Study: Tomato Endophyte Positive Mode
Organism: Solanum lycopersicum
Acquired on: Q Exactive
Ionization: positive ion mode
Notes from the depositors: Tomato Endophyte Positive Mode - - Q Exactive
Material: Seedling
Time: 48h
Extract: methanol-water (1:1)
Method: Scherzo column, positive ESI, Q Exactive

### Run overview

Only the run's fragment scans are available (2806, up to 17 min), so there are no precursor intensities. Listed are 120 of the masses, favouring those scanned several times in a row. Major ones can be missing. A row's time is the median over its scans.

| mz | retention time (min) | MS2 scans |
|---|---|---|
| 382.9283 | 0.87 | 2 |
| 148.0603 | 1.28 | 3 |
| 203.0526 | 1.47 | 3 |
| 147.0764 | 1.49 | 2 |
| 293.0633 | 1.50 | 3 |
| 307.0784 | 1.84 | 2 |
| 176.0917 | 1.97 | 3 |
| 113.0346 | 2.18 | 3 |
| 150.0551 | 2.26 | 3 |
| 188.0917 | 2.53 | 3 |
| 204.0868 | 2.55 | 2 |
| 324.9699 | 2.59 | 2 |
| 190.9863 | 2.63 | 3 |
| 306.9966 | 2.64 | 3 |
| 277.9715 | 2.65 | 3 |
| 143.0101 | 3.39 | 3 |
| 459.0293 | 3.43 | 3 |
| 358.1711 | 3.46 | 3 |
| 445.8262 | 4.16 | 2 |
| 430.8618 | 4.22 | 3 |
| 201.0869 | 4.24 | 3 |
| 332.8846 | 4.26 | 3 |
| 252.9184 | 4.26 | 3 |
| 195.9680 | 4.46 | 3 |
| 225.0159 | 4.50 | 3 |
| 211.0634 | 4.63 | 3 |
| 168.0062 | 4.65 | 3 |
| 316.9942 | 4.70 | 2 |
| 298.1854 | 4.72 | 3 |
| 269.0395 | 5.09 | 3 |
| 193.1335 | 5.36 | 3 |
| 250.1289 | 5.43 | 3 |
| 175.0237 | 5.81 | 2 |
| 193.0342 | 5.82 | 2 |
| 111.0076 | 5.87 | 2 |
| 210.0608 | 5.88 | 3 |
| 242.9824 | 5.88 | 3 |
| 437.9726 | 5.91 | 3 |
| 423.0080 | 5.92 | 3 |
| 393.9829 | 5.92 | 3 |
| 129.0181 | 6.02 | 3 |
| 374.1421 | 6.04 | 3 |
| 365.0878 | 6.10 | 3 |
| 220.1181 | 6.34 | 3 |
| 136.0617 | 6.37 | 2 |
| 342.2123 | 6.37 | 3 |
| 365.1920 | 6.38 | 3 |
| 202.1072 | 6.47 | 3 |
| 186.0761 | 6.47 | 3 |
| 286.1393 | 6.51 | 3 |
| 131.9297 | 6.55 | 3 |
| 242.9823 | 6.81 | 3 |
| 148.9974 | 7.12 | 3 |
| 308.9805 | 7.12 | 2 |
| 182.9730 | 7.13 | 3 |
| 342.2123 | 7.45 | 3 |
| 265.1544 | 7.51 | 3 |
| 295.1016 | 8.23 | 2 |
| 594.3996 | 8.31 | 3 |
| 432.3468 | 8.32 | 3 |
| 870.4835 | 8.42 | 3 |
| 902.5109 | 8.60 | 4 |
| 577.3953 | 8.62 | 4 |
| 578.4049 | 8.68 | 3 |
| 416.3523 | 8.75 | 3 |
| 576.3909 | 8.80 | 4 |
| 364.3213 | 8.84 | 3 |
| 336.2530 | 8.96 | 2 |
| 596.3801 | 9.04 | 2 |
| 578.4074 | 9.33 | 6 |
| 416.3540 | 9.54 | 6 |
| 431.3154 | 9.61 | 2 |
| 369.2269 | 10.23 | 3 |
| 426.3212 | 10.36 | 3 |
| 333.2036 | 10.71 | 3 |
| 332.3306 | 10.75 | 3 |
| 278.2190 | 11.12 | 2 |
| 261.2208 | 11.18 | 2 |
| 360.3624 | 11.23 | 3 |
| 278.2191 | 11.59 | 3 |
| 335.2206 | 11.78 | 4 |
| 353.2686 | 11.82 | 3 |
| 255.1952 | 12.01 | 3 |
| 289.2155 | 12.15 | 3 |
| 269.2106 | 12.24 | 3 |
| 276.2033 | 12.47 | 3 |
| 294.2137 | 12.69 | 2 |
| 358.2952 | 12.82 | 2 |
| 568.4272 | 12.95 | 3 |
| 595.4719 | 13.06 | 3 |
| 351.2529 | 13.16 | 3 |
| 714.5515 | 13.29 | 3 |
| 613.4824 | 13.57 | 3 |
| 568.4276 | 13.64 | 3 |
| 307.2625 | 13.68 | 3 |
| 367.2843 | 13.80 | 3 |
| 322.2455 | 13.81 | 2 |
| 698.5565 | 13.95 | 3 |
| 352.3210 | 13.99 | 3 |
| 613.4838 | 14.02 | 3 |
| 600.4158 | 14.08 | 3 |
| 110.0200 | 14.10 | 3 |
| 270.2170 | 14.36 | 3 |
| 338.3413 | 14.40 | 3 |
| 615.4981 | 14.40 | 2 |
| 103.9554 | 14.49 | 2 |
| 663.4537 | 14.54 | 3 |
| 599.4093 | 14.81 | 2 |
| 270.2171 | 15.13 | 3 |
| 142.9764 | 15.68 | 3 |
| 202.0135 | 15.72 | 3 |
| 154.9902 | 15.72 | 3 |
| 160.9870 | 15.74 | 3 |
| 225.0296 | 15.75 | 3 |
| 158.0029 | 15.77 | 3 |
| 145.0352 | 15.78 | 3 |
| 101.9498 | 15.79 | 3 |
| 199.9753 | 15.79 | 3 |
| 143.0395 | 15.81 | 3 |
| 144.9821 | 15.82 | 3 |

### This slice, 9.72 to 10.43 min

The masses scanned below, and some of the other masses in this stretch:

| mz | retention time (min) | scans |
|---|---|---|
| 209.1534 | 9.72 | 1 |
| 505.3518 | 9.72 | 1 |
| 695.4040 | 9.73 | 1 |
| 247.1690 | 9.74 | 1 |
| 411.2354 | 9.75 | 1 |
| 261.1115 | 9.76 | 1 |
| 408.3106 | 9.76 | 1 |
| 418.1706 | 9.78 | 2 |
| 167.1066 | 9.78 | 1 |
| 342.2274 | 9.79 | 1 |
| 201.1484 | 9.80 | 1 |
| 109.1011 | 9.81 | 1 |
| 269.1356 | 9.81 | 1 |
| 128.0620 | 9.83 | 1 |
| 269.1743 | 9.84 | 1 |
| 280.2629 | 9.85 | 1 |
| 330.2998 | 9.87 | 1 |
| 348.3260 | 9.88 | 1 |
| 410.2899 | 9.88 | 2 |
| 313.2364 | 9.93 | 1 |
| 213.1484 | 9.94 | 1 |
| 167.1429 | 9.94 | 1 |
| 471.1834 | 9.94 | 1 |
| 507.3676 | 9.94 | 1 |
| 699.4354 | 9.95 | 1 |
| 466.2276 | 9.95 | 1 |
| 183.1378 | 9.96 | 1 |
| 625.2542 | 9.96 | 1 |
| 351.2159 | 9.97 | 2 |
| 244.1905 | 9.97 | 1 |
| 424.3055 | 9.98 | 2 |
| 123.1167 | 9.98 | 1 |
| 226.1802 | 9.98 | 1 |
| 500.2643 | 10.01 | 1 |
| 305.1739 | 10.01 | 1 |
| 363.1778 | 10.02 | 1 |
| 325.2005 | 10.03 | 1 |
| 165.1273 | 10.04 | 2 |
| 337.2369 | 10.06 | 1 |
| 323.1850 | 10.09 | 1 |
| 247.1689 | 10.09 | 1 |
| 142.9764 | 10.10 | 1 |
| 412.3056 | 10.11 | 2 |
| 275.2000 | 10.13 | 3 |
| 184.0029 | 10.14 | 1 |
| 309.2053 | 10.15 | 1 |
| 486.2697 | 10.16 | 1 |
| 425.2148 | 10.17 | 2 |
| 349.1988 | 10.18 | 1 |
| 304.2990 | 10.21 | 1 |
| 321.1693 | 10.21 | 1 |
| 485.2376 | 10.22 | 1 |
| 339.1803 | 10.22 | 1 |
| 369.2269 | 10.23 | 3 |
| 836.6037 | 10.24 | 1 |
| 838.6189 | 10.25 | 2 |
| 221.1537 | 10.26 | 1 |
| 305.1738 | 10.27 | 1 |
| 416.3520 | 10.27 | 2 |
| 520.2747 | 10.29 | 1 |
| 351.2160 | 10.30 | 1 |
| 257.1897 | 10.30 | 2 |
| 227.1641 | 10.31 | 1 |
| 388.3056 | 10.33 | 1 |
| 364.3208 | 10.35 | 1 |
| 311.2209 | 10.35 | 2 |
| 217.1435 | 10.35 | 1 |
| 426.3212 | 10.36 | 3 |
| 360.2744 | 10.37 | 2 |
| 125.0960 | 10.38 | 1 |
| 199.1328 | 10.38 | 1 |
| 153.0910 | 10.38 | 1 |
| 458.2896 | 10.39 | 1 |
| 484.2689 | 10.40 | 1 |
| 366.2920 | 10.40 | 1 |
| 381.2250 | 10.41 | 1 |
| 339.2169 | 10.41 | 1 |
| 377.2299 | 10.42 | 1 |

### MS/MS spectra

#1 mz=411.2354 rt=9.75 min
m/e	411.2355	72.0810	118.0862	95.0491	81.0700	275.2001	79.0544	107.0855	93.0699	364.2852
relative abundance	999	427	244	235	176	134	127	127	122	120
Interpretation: By mass alone: 118.0862 C5H12NO2+, 107.0855 C8H11+, 95.0491 C6H7O+, 93.0699 C7H9+, 81.0700 C6H9+, 79.0544 C6H7+, 72.0810 C4H10N+.

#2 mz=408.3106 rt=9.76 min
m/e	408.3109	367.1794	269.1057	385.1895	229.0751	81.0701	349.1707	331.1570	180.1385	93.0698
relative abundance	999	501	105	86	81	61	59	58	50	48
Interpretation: Best ion formula, uncertain: C24H42NO4+.

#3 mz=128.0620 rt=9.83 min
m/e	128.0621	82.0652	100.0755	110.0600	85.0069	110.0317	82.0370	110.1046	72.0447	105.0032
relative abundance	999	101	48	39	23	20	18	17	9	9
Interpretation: No annotation.

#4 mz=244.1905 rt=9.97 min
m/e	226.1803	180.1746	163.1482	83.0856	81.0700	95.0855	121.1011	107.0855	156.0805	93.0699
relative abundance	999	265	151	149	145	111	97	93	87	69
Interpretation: Likely formula C13H25NO3 ([M+H]+, ion C13H26NO3+). Confidence 0.96. Class: Fatty Acyls.
Annotated peaks:
- m/z 226.1803 C13H24NO2+ (H2O lost)
- m/z 180.1746 C12H22N+ (CH2O2 + H2O lost)
- m/z 163.1482 C12H19+
- m/z 107.0855 C8H11+
- m/z 95.0855 C7H11+
- m/z 93.0699 C7H9+
- m/z 83.0856 C6H11+
- m/z 81.0700 C6H9+
Ranked candidates for C13H25NO3 [M+H]+:
- 13-amino-13-oxotridecanoic acid, NC(=O)CCCCCCCCCCCC(=O)O (in silico): 0.21
- not listed: 0.79

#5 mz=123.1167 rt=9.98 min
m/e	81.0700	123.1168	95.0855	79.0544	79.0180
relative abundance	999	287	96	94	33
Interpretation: Composition C9H15+; not identified further. Confidence 1.00.
Annotated peaks:
- m/z 123.1168 precursor
- m/z 95.0855 C7H11+ (C2H4 lost)
- m/z 81.0700 C6H9+ (C3H6 lost)
- m/z 79.0544 C6H7+ (C3H8 lost)

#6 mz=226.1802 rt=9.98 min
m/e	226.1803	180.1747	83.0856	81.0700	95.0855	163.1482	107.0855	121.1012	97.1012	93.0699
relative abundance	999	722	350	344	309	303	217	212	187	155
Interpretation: Comes out with scan 4, and together they fit one molecule, C13H25NO3, as [M+H]+ there and [M+H-H2O]+ here. That would make the ion C13H24NO2+.
Annotated peaks:
- m/z 226.1803 precursor
- m/z 180.1747 C12H22N+ (CH2O2 lost)
- m/z 163.1482 C12H19+ (CH5NO2 lost)
- m/z 107.0855 C8H11+
- m/z 97.1012 C7H13+
- m/z 95.0855 C7H11+
- m/z 93.0699 C7H9+
- m/z 83.0856 C6H11+
- m/z 81.0700 C6H9+

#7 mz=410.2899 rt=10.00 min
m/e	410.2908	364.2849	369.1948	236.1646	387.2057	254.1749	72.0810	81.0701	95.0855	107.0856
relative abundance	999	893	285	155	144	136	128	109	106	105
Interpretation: Composition C23H40NO5+; not identified further. Confidence 0.98.
Annotated peaks:
- m/z 410.2908 precursor
- m/z 364.2849 C22H38NO3+ (CH2O2 lost)
- m/z 254.1749 C14H24NO3+
- m/z 236.1646 C14H22NO2+
- m/z 107.0856 C8H11+
- m/z 95.0855 C7H11+
- m/z 81.0701 C6H9+
- m/z 72.0810 C4H10N+

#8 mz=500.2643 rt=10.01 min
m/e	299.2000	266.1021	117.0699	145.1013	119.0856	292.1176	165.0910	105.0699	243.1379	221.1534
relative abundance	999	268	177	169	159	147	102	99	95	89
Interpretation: Composition C28H38NO7+; not identified further. Confidence 0.94.
Annotated peaks:
- m/z 299.2000 C20H27O2+
- m/z 292.1176 C15H18NO5+
- m/z 266.1021 C13H16NO5+
- m/z 243.1379 C16H19O2+
- m/z 221.1534 C14H21O2+
- m/z 165.0910 C10H13O2+
- m/z 145.1013 C11H13+
- m/z 119.0856 C9H11+
- m/z 117.0699 C9H9+
- m/z 105.0699 C8H9+

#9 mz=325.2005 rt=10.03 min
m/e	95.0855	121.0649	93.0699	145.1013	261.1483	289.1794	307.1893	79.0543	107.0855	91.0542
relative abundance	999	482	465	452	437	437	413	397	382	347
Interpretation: Composition C18H29O5+; not identified further. Confidence 0.99.
Annotated peaks:
- m/z 307.1893 C18H27O4+ (H2O lost)
- m/z 289.1794 C18H25O3+ (2 H2O lost)
- m/z 261.1483 C16H21O3+
- m/z 145.1013 C11H13+
- m/z 121.0649 C8H9O+
- m/z 107.0855 C8H11+
- m/z 95.0855 C7H11+
- m/z 93.0699 C7H9+
- m/z 91.0542 C7H7+
- m/z 79.0543 C6H7+

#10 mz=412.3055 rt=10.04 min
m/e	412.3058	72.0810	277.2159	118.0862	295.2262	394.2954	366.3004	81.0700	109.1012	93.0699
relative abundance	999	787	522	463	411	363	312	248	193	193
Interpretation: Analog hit: FA 18:3 amide of norvaline | [M+H]+ | delta +34.0055 | +H2O2. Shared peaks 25, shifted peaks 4. Formula C23H41NO5, [M+H]+. The link is tentative.
Annotated peaks:
- m/z 412.3058 precursor
- m/z 394.2954 C23H40NO4+ (H2O lost)
- m/z 366.3004 C22H40NO3+ (CH2O2 lost)
- m/z 295.2262 C18H31O3+
- m/z 277.2159 C18H29O2+
- m/z 118.0862 C5H12NO2+
- m/z 109.1012 C8H13+
- m/z 93.0699 C7H9+
- m/z 81.0700 C6H9+
- m/z 72.0810 C4H10N+

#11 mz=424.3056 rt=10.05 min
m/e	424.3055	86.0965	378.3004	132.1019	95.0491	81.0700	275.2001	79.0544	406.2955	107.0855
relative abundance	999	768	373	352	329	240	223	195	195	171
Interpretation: Likely formula C24H41NO5 ([M+H]+, ion C24H42NO5+). Confidence 0.83. Class: Carboxylic acids and derivatives.
Annotated peaks:
- m/z 424.3055 precursor
- m/z 406.2955 C24H40NO4+ (H2O lost)
- m/z 378.3004 C23H40NO3+ (CH2O2 lost)
- m/z 275.2001 C18H27O2+
- m/z 132.1019 C6H14NO2+
- m/z 107.0855 C8H11+
- m/z 95.0491 C6H7O+
- m/z 86.0965 C5H12N+
- m/z 81.0700 C6H9+
- m/z 79.0544 C6H7+

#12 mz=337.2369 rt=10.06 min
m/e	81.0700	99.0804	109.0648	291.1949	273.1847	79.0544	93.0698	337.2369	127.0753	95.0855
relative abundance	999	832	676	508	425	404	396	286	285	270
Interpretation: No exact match. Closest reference: FA 18:3;O2 ([M+H-H2O]+ 293.2111), shifted by +44.0262 (+C2H4O). (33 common, 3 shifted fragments) That gives C20H33O4+. Treat the relationship as a lead only.
Annotated peaks:
- m/z 337.2369 precursor
- m/z 127.0753 C7H11O2+
- m/z 109.0648 C7H9O+
- m/z 99.0804 C6H11O+
- m/z 95.0855 C7H11+
- m/z 93.0698 C7H9+
- m/z 81.0700 C6H9+
- m/z 79.0544 C6H7+

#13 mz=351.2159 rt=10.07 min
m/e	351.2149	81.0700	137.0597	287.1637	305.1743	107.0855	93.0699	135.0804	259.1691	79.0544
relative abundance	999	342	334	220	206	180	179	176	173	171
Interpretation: Composition C20H31O5+; not identified further. Confidence 1.00.
Annotated peaks:
- m/z 351.2149 precursor
- m/z 305.1743 C18H25O4+ (C2H6O lost)
- m/z 287.1637 C18H23O3+
- m/z 259.1691 C17H23O2+ (C3H8O3 lost)
- m/z 137.0597 C8H9O2+
- m/z 135.0804 C9H11O+
- m/z 107.0855 C8H11+
- m/z 93.0699 C7H9+
- m/z 81.0700 C6H9+
- m/z 79.0544 C6H7+

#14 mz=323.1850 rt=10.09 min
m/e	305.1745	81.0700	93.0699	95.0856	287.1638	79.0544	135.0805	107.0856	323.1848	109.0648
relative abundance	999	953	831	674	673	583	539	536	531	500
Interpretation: Composition C18H27O5+; not identified further. Confidence 0.99.
Annotated peaks:
- m/z 323.1848 precursor
- m/z 305.1745 C18H25O4+ (H2O lost)
- m/z 287.1638 C18H23O3+ (2 H2O lost)
- m/z 135.0805 C9H11O+
- m/z 109.0648 C7H9O+
- m/z 107.0856 C8H11+
- m/z 95.0856 C7H11+
- m/z 93.0699 C7H9+
- m/z 81.0700 C6H9+
- m/z 79.0544 C6H7+

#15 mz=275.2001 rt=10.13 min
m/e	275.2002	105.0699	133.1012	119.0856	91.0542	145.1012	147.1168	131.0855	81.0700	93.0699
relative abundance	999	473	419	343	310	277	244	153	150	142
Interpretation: Composition C18H27O2+; not identified further. Confidence 1.00. Class: Fatty Acyls.
Annotated peaks:
- m/z 275.2002 precursor
- m/z 147.1168 C11H15+
- m/z 145.1012 C11H13+
- m/z 133.1012 C10H13+
- m/z 131.0855 C10H11+
- m/z 119.0856 C9H11+
- m/z 105.0699 C8H9+
- m/z 93.0699 C7H9+
- m/z 91.0542 C7H7+
- m/z 81.0700 C6H9+

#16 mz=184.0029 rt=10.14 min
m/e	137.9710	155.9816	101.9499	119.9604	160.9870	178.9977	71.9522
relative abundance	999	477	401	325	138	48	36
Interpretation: Reads as inorganic or metal-containing ion. Confidence 0.80.

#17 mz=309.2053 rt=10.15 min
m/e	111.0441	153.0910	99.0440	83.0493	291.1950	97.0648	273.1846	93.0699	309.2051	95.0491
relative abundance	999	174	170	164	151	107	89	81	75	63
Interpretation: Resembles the [M+H-H2O]+ spectrum of FA 18:3;O2 (m/z 293.2111); the precursor differs by +O. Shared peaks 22, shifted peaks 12. That gives C18H29O4+. The scaffold is a hypothesis.
Annotated peaks:
- m/z 309.2051 precursor
- m/z 291.1950 C18H27O3+ (H2O lost)
- m/z 153.0910 C9H13O2+
- m/z 111.0441 C6H7O2+
- m/z 99.0440 C5H7O2+
- m/z 97.0648 C6H9O+
- m/z 95.0491 C6H7O+
- m/z 93.0699 C7H9+
- m/z 83.0493 C5H7O+

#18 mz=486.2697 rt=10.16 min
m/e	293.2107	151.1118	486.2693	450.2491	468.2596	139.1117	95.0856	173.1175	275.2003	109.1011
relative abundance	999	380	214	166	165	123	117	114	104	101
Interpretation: Composition C24H40NO9+; not identified further. Confidence 0.92.
Annotated peaks:
- m/z 486.2693 precursor
- m/z 468.2596 C24H38NO8+ (H2O lost)
- m/z 450.2491 C24H36NO7+ (2 H2O lost)
- m/z 293.2107 C18H29O3+
- m/z 275.2003 C18H27O2+
- m/z 173.1175 C9H17O3+
- m/z 151.1118 C10H15O+
- m/z 139.1117 C9H15O+
- m/z 109.1011 C8H13+
- m/z 95.0856 C7H11+

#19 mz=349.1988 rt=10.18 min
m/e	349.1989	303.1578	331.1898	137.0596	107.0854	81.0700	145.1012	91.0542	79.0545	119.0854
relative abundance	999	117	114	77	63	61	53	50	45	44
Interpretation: Best ion formula, uncertain: C18H30NaO5+. This scan alone may not settle the call. Confidence 0.67.
Annotated peaks:
- m/z 349.1989 precursor
- m/z 303.1578 C16H24NaO4+ (C2H6O lost)
- m/z 145.1012 C11H13+
- m/z 137.0596 C8H9O2+
- m/z 119.0854 C9H11+
- m/z 107.0854 C8H11+
- m/z 91.0542 C7H7+
- m/z 81.0700 C6H9+
- m/z 79.0545 C6H7+

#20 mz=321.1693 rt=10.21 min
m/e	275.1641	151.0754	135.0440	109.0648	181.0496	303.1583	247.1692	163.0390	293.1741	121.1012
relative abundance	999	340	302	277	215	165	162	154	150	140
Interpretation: Composition C18H25O5+; not identified further. Confidence 0.98.
Annotated peaks:
- m/z 303.1583 C18H23O4+ (H2O lost)
- m/z 293.1741 C17H25O4+ (CO lost)
- m/z 275.1641 C17H23O3+ (CH2O2 lost)
- m/z 247.1692 C16H23O2+ (C2H2O3 lost)
- m/z 181.0496 C9H9O4+
- m/z 163.0390 C9H7O3+
- m/z 151.0754 C9H11O2+
- m/z 135.0440 C8H7O2+
- m/z 109.0648 C7H9O+

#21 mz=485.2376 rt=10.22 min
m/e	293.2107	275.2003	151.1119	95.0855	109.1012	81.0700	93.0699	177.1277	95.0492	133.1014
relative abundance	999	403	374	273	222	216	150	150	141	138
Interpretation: Composition C24H37O10+; not identified further. Confidence 0.94.
Annotated peaks:
- m/z 293.2107 C18H29O3+
- m/z 275.2003 C18H27O2+
- m/z 177.1277 C12H17O+
- m/z 151.1119 C10H15O+
- m/z 133.1014 C10H13+
- m/z 109.1012 C8H13+
- m/z 95.0855 C7H11+
- m/z 95.0492 C6H7O+
- m/z 93.0699 C7H9+
- m/z 81.0700 C6H9+

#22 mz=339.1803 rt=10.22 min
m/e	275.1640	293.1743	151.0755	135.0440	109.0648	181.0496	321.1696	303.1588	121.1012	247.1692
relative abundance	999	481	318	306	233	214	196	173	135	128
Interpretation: Composition C18H27O6+; not identified further. Confidence 0.99.
Annotated peaks:
- m/z 321.1696 C18H25O5+ (H2O lost)
- m/z 303.1588 C18H23O4+ (2 H2O lost)
- m/z 293.1743 C17H25O4+ (CH2O2 lost)
- m/z 275.1640 C17H23O3+ (CH2O2 + H2O lost)
- m/z 247.1692 C16H23O2+ (C2H4O4 lost)
- m/z 181.0496 C9H9O4+
- m/z 151.0755 C9H11O2+
- m/z 135.0440 C8H7O2+
- m/z 109.0648 C7H9O+

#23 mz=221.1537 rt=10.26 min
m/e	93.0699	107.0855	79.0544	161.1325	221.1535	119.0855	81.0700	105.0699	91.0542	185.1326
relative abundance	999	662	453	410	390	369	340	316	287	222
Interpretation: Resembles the [M+H-H2O]+ spectrum of Walleminone (C=C1CC(O)C(O)C(C)C(=O)CC2C1CC2(C)C, m/z 235.1693); the precursor differs by -CH2. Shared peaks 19, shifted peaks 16. Ion formula C14H21O2+. Treat the relationship as a lead only.
Annotated peaks:
- m/z 221.1535 precursor
- m/z 185.1326 C14H17+ (2 H2O lost)
- m/z 161.1325 C12H17+ (C2H4O2 lost)
- m/z 119.0855 C9H11+
- m/z 107.0855 C8H11+
- m/z 105.0699 C8H9+
- m/z 93.0699 C7H9+
- m/z 91.0542 C7H7+
- m/z 81.0700 C6H9+
- m/z 79.0544 C6H7+

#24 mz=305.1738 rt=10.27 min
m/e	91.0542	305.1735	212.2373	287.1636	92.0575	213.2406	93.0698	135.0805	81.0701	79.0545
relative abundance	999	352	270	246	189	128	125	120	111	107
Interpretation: Composition C18H25O4+; not identified further. Confidence 0.99.
Annotated peaks:
- m/z 305.1735 precursor
- m/z 287.1636 C18H23O3+ (H2O lost)
- m/z 135.0805 C9H11O+
- m/z 93.0698 C7H9+
- m/z 91.0542 C7H7+
- m/z 81.0701 C6H9+
- m/z 79.0545 C6H7+

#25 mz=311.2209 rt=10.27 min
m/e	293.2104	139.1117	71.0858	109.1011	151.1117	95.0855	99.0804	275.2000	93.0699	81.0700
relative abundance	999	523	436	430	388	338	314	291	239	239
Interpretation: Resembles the [M+H]+ spectrum of FA 18:3;O (m/z 295.2268); the precursor differs by +O. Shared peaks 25, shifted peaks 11. Formula C18H30O4, [M+H]+. Treat the relationship as a lead only.
Annotated peaks:
- m/z 293.2104 C18H29O3+ (H2O lost)
- m/z 151.1117 C10H15O+
- m/z 139.1117 C9H15O+
- m/z 109.1011 C8H13+
- m/z 99.0804 C6H11O+
- m/z 95.0855 C7H11+
- m/z 93.0699 C7H9+
- m/z 81.0700 C6H9+
- m/z 71.0858 C5H11+

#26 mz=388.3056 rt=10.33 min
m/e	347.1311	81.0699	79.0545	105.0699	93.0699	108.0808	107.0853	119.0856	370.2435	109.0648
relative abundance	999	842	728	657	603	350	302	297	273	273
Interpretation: By mass alone: 119.0856 C9H11+, 109.0648 C7H9O+, 108.0808 C7H10N+, 107.0853 C8H11+, 105.0699 C8H9+, 93.0699 C7H9+, 81.0699 C6H9+, 79.0545 C6H7+.

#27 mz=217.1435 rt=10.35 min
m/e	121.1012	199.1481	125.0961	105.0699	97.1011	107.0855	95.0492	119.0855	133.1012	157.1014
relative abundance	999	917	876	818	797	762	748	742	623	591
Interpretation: Likely formula C11H20O4 ([M+H]+, ion C11H21O4+). Confidence 0.84.
Annotated peaks:
- m/z 133.1012 C10H13+
- m/z 125.0961 C8H13O+ (C3H8O3 lost)
- m/z 119.0855 C9H11+
- m/z 107.0855 C8H11+
- m/z 105.0699 C8H9+
- m/z 97.1011 C7H13+
- m/z 95.0492 C6H7O+

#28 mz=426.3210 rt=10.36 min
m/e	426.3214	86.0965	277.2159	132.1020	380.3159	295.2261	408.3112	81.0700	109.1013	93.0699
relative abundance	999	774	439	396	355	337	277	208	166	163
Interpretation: Likely formula C24H43NO5 ([M+H]+, ion C24H44NO5+). Confidence 0.93. Class: Carboxylic acids and derivatives.
Annotated peaks:
- m/z 426.3214 precursor
- m/z 408.3112 C24H42NO4+ (H2O lost)
- m/z 380.3159 C23H42NO3+ (CH2O2 lost)
- m/z 295.2261 C18H31O3+
- m/z 277.2159 C18H29O2+
- m/z 132.1020 C6H14NO2+
- m/z 109.1013 C8H13+
- m/z 93.0699 C7H9+
- m/z 86.0965 C5H12N+
- m/z 81.0700 C6H9+

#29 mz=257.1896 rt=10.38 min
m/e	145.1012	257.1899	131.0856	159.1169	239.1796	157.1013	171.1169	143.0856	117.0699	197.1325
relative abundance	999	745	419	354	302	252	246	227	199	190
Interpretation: Composition C18H25O+; not identified further. Confidence 1.00.
Annotated peaks:
- m/z 257.1899 precursor
- m/z 239.1796 C18H23+ (H2O lost)
- m/z 197.1325 C15H17+ (C3H8O lost)
- m/z 171.1169 C13H15+ (C5H10O lost)
- m/z 159.1169 C12H15+ (C6H10O lost)
- m/z 157.1013 C12H13+
- m/z 145.1012 C11H13+
- m/z 143.0856 C11H11+
- m/z 131.0856 C10H11+
- m/z 117.0699 C9H9+

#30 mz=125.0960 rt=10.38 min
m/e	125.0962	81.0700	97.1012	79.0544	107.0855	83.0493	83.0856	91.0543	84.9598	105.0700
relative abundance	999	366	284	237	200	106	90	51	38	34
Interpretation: Composition C8H13O+; not identified further. May be an in-source fragment. Confidence 1.00.
Annotated peaks:
- m/z 125.0962 precursor
- m/z 107.0855 C8H11+ (H2O lost)
- m/z 97.1012 C7H13+ (CO lost)
- m/z 91.0543 C7H7+
- m/z 83.0856 C6H11+ (C2H2O lost)
- m/z 83.0493 C5H7O+ (C3H6 lost)
- m/z 81.0700 C6H9+ (C2H4O lost)
- m/z 79.0544 C6H7+ (C2H6O lost)

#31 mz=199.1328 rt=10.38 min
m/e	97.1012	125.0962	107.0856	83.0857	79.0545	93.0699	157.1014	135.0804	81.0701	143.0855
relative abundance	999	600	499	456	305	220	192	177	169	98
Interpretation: Appears at about the same time as scan 27, and the two masses fit one molecule, C11H20O4, as [M+H]+ there and [M+H-H2O]+ here. The ion is then C11H19O3+.
Annotated peaks:
- m/z 135.0804 C9H11O+
- m/z 125.0962 C8H13O+ (C3H6O2 lost)
- m/z 107.0856 C8H11+ (C3H8O3 lost)
- m/z 97.1012 C7H13+
- m/z 93.0699 C7H9+
- m/z 83.0857 C6H11+
- m/z 81.0701 C6H9+
- m/z 79.0545 C6H7+
Ranked candidates for C11H20O4 [M+H-H2O]+:
- azelaic acid monoethyl ester, CCOC(=O)CCCCCCCC(=O)O: 0.16
- not listed: 0.84

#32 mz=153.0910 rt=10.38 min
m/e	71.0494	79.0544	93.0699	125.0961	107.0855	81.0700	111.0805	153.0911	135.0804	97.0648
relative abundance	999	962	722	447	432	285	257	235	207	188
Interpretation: Composition C9H13O2+; not identified further. Confidence 1.00.
Annotated peaks:
- m/z 153.0911 precursor
- m/z 135.0804 C9H11O+ (H2O lost)
- m/z 125.0961 C8H13O+ (CO lost)
- m/z 111.0805 C7H11O+ (C2H2O lost)
- m/z 107.0855 C8H11+ (CH2O2 lost)
- m/z 97.0648 C6H9O+ (C3H4O lost)
- m/z 93.0699 C7H9+ (C2H4O2 lost)
- m/z 81.0700 C6H9+ (C3H4O2 lost)
- m/z 79.0544 C6H7+ (C3H6O2 lost)
- m/z 71.0494 C4H7O+ (C5H6O lost)

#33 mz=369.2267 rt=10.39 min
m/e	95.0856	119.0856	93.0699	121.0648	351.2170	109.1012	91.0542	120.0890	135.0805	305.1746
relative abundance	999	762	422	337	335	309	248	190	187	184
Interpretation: Composition C20H33O6+; not identified further. Confidence 0.99.
Annotated peaks:
- m/z 351.2170 C20H31O5+ (H2O lost)
- m/z 305.1746 C18H25O4+
- m/z 135.0805 C9H11O+
- m/z 121.0648 C8H9O+
- m/z 119.0856 C9H11+
- m/z 109.1012 C8H13+
- m/z 95.0856 C7H11+
- m/z 93.0699 C7H9+
- m/z 91.0542 C7H7+

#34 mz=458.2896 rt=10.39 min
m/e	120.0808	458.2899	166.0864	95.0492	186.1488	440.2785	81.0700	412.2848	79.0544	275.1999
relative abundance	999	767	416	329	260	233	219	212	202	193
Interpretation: Composition C27H40NO5+; not identified further. Confidence 1.00. Class: Carboxylic acids and derivatives.
Annotated peaks:
- m/z 458.2899 precursor
- m/z 440.2785 C27H38NO4+ (H2O lost)
- m/z 412.2848 C26H38NO3+ (CH2O2 lost)
- m/z 275.1999 C18H27O2+
- m/z 186.1488 C10H20NO2+
- m/z 166.0864 C9H12NO2+
- m/z 120.0808 C8H10N+
- m/z 95.0492 C6H7O+
- m/z 81.0700 C6H9+
- m/z 79.0544 C6H7+

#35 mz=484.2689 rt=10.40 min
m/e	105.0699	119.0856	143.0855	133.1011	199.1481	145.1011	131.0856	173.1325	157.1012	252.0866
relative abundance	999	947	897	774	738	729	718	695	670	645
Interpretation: Composition C28H38NO6+; not identified further. Confidence 0.96.
Annotated peaks:
- m/z 252.0866 C12H14NO5+
- m/z 199.1481 C15H19+
- m/z 173.1325 C13H17+
- m/z 157.1012 C12H13+
- m/z 145.1011 C11H13+
- m/z 143.0855 C11H11+
- m/z 133.1011 C10H13+
- m/z 131.0856 C10H11+
- m/z 119.0856 C9H11+
- m/z 105.0699 C8H9+

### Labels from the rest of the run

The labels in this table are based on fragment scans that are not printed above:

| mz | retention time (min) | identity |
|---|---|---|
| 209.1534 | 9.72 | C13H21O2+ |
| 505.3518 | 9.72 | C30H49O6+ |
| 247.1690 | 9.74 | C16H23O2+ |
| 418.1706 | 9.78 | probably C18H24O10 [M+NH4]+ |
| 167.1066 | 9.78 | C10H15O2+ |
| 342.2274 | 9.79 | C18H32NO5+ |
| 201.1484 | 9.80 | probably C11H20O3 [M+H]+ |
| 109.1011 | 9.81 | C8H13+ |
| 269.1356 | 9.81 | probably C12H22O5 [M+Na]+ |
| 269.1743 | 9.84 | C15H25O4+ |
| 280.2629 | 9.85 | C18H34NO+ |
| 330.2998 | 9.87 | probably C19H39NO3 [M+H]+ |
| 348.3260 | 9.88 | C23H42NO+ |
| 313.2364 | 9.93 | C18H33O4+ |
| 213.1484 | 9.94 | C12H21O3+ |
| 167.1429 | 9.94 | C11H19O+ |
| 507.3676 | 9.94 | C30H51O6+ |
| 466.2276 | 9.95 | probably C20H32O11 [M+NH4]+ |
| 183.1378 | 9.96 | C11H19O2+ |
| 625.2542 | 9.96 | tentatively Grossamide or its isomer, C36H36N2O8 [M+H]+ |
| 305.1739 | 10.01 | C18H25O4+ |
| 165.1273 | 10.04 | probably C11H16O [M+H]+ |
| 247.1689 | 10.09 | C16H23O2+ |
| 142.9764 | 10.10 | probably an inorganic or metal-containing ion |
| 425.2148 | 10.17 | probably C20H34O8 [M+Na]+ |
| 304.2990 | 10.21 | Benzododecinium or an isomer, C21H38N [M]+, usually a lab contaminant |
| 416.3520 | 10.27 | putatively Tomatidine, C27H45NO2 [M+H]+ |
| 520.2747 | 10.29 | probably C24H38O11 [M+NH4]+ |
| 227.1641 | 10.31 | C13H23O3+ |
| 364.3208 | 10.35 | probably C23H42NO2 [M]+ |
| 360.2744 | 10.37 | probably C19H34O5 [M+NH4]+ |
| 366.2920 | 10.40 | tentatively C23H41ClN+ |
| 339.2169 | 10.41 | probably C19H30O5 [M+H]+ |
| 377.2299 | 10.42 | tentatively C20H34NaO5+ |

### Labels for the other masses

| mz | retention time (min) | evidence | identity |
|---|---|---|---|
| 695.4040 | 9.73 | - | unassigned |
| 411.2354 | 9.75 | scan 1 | unassigned |
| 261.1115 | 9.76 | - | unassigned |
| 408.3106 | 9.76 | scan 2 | tentatively C24H42NO4+ |
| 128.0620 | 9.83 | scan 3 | unassigned |
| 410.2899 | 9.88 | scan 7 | C23H40NO5+ |
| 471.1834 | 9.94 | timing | probably [M+Na]+ of the molecule that gives 466.2276 (C20H32O11) |
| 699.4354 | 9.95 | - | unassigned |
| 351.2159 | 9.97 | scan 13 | C20H31O5+ |
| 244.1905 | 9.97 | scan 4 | probably C13H25NO3 [M+H]+ |
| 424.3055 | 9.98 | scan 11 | probably C24H41NO5 [M+H]+ |
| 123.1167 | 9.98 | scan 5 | C9H15+ |
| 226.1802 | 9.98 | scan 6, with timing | probably [M+H-H2O]+ of the molecule that gives 244.1905 (C13H25NO3) |
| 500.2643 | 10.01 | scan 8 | C28H38NO7+ |
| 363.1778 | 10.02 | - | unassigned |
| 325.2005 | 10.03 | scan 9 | C18H29O5+ |
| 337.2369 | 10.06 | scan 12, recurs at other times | C20H33O4+ (perhaps background, or a peak's tail) |
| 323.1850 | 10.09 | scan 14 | C18H27O5+ |
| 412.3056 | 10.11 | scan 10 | probably C23H41NO5 [M+H]+ |
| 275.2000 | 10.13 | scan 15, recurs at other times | C18H27O2+ (perhaps background, or a peak's tail) |
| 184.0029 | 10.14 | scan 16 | probably an inorganic or metal-containing ion |
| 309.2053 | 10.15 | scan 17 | C18H29O4+ |
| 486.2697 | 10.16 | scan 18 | C24H40NO9+ |
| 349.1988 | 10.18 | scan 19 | tentatively C18H30NaO5+ |
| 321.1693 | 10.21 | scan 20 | C18H25O5+ |
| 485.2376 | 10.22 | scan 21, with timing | probably [M+H-H2O]+ of the molecule that gives 520.2747 (C24H38O11) |
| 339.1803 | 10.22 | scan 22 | C18H27O6+ |
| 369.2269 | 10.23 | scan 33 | C20H33O6+ |
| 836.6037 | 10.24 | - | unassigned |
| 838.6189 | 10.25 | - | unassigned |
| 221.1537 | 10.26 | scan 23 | C14H21O2+ |
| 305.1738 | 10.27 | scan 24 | C18H25O4+ |
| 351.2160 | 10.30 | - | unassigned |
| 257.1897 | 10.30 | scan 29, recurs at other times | C18H25O+ (perhaps background, or a peak's tail) |
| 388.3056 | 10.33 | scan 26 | unassigned |
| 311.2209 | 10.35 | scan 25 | probably C18H30O4 [M+H]+ |
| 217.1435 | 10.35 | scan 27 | probably C11H20O4 [M+H]+ |
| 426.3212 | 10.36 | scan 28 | probably C24H43NO5 [M+H]+ |
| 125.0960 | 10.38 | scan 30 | C8H13O+ |
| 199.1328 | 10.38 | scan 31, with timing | probably [M+H-H2O]+ of the molecule that gives 217.1435 (C11H20O4) |
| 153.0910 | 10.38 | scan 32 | C9H13O2+ |
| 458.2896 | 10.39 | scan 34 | C27H40NO5+ |
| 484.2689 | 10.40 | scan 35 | C28H38NO6+ |
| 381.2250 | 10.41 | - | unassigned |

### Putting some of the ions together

- At 9.95 min, 2 masses probably come from one molecule, C20H32O11: 466.2276 [M+NH4]+ and 471.1834 [M+Na]+.
- At 9.97 min, 2 masses probably come from one molecule, C13H25NO3: 244.1905 [M+H]+ and 226.1802 [M+H-H2O]+.
- At 10.29 min, 2 masses probably come from one molecule, C24H38O11: 520.2747 [M+NH4]+ and 485.2376 [M+H-H2O]+.
- At 10.35 min, 2 masses probably come from one molecule, C11H20O4: 217.1435 [M+H]+ and 199.1328 [M+H-H2O]+.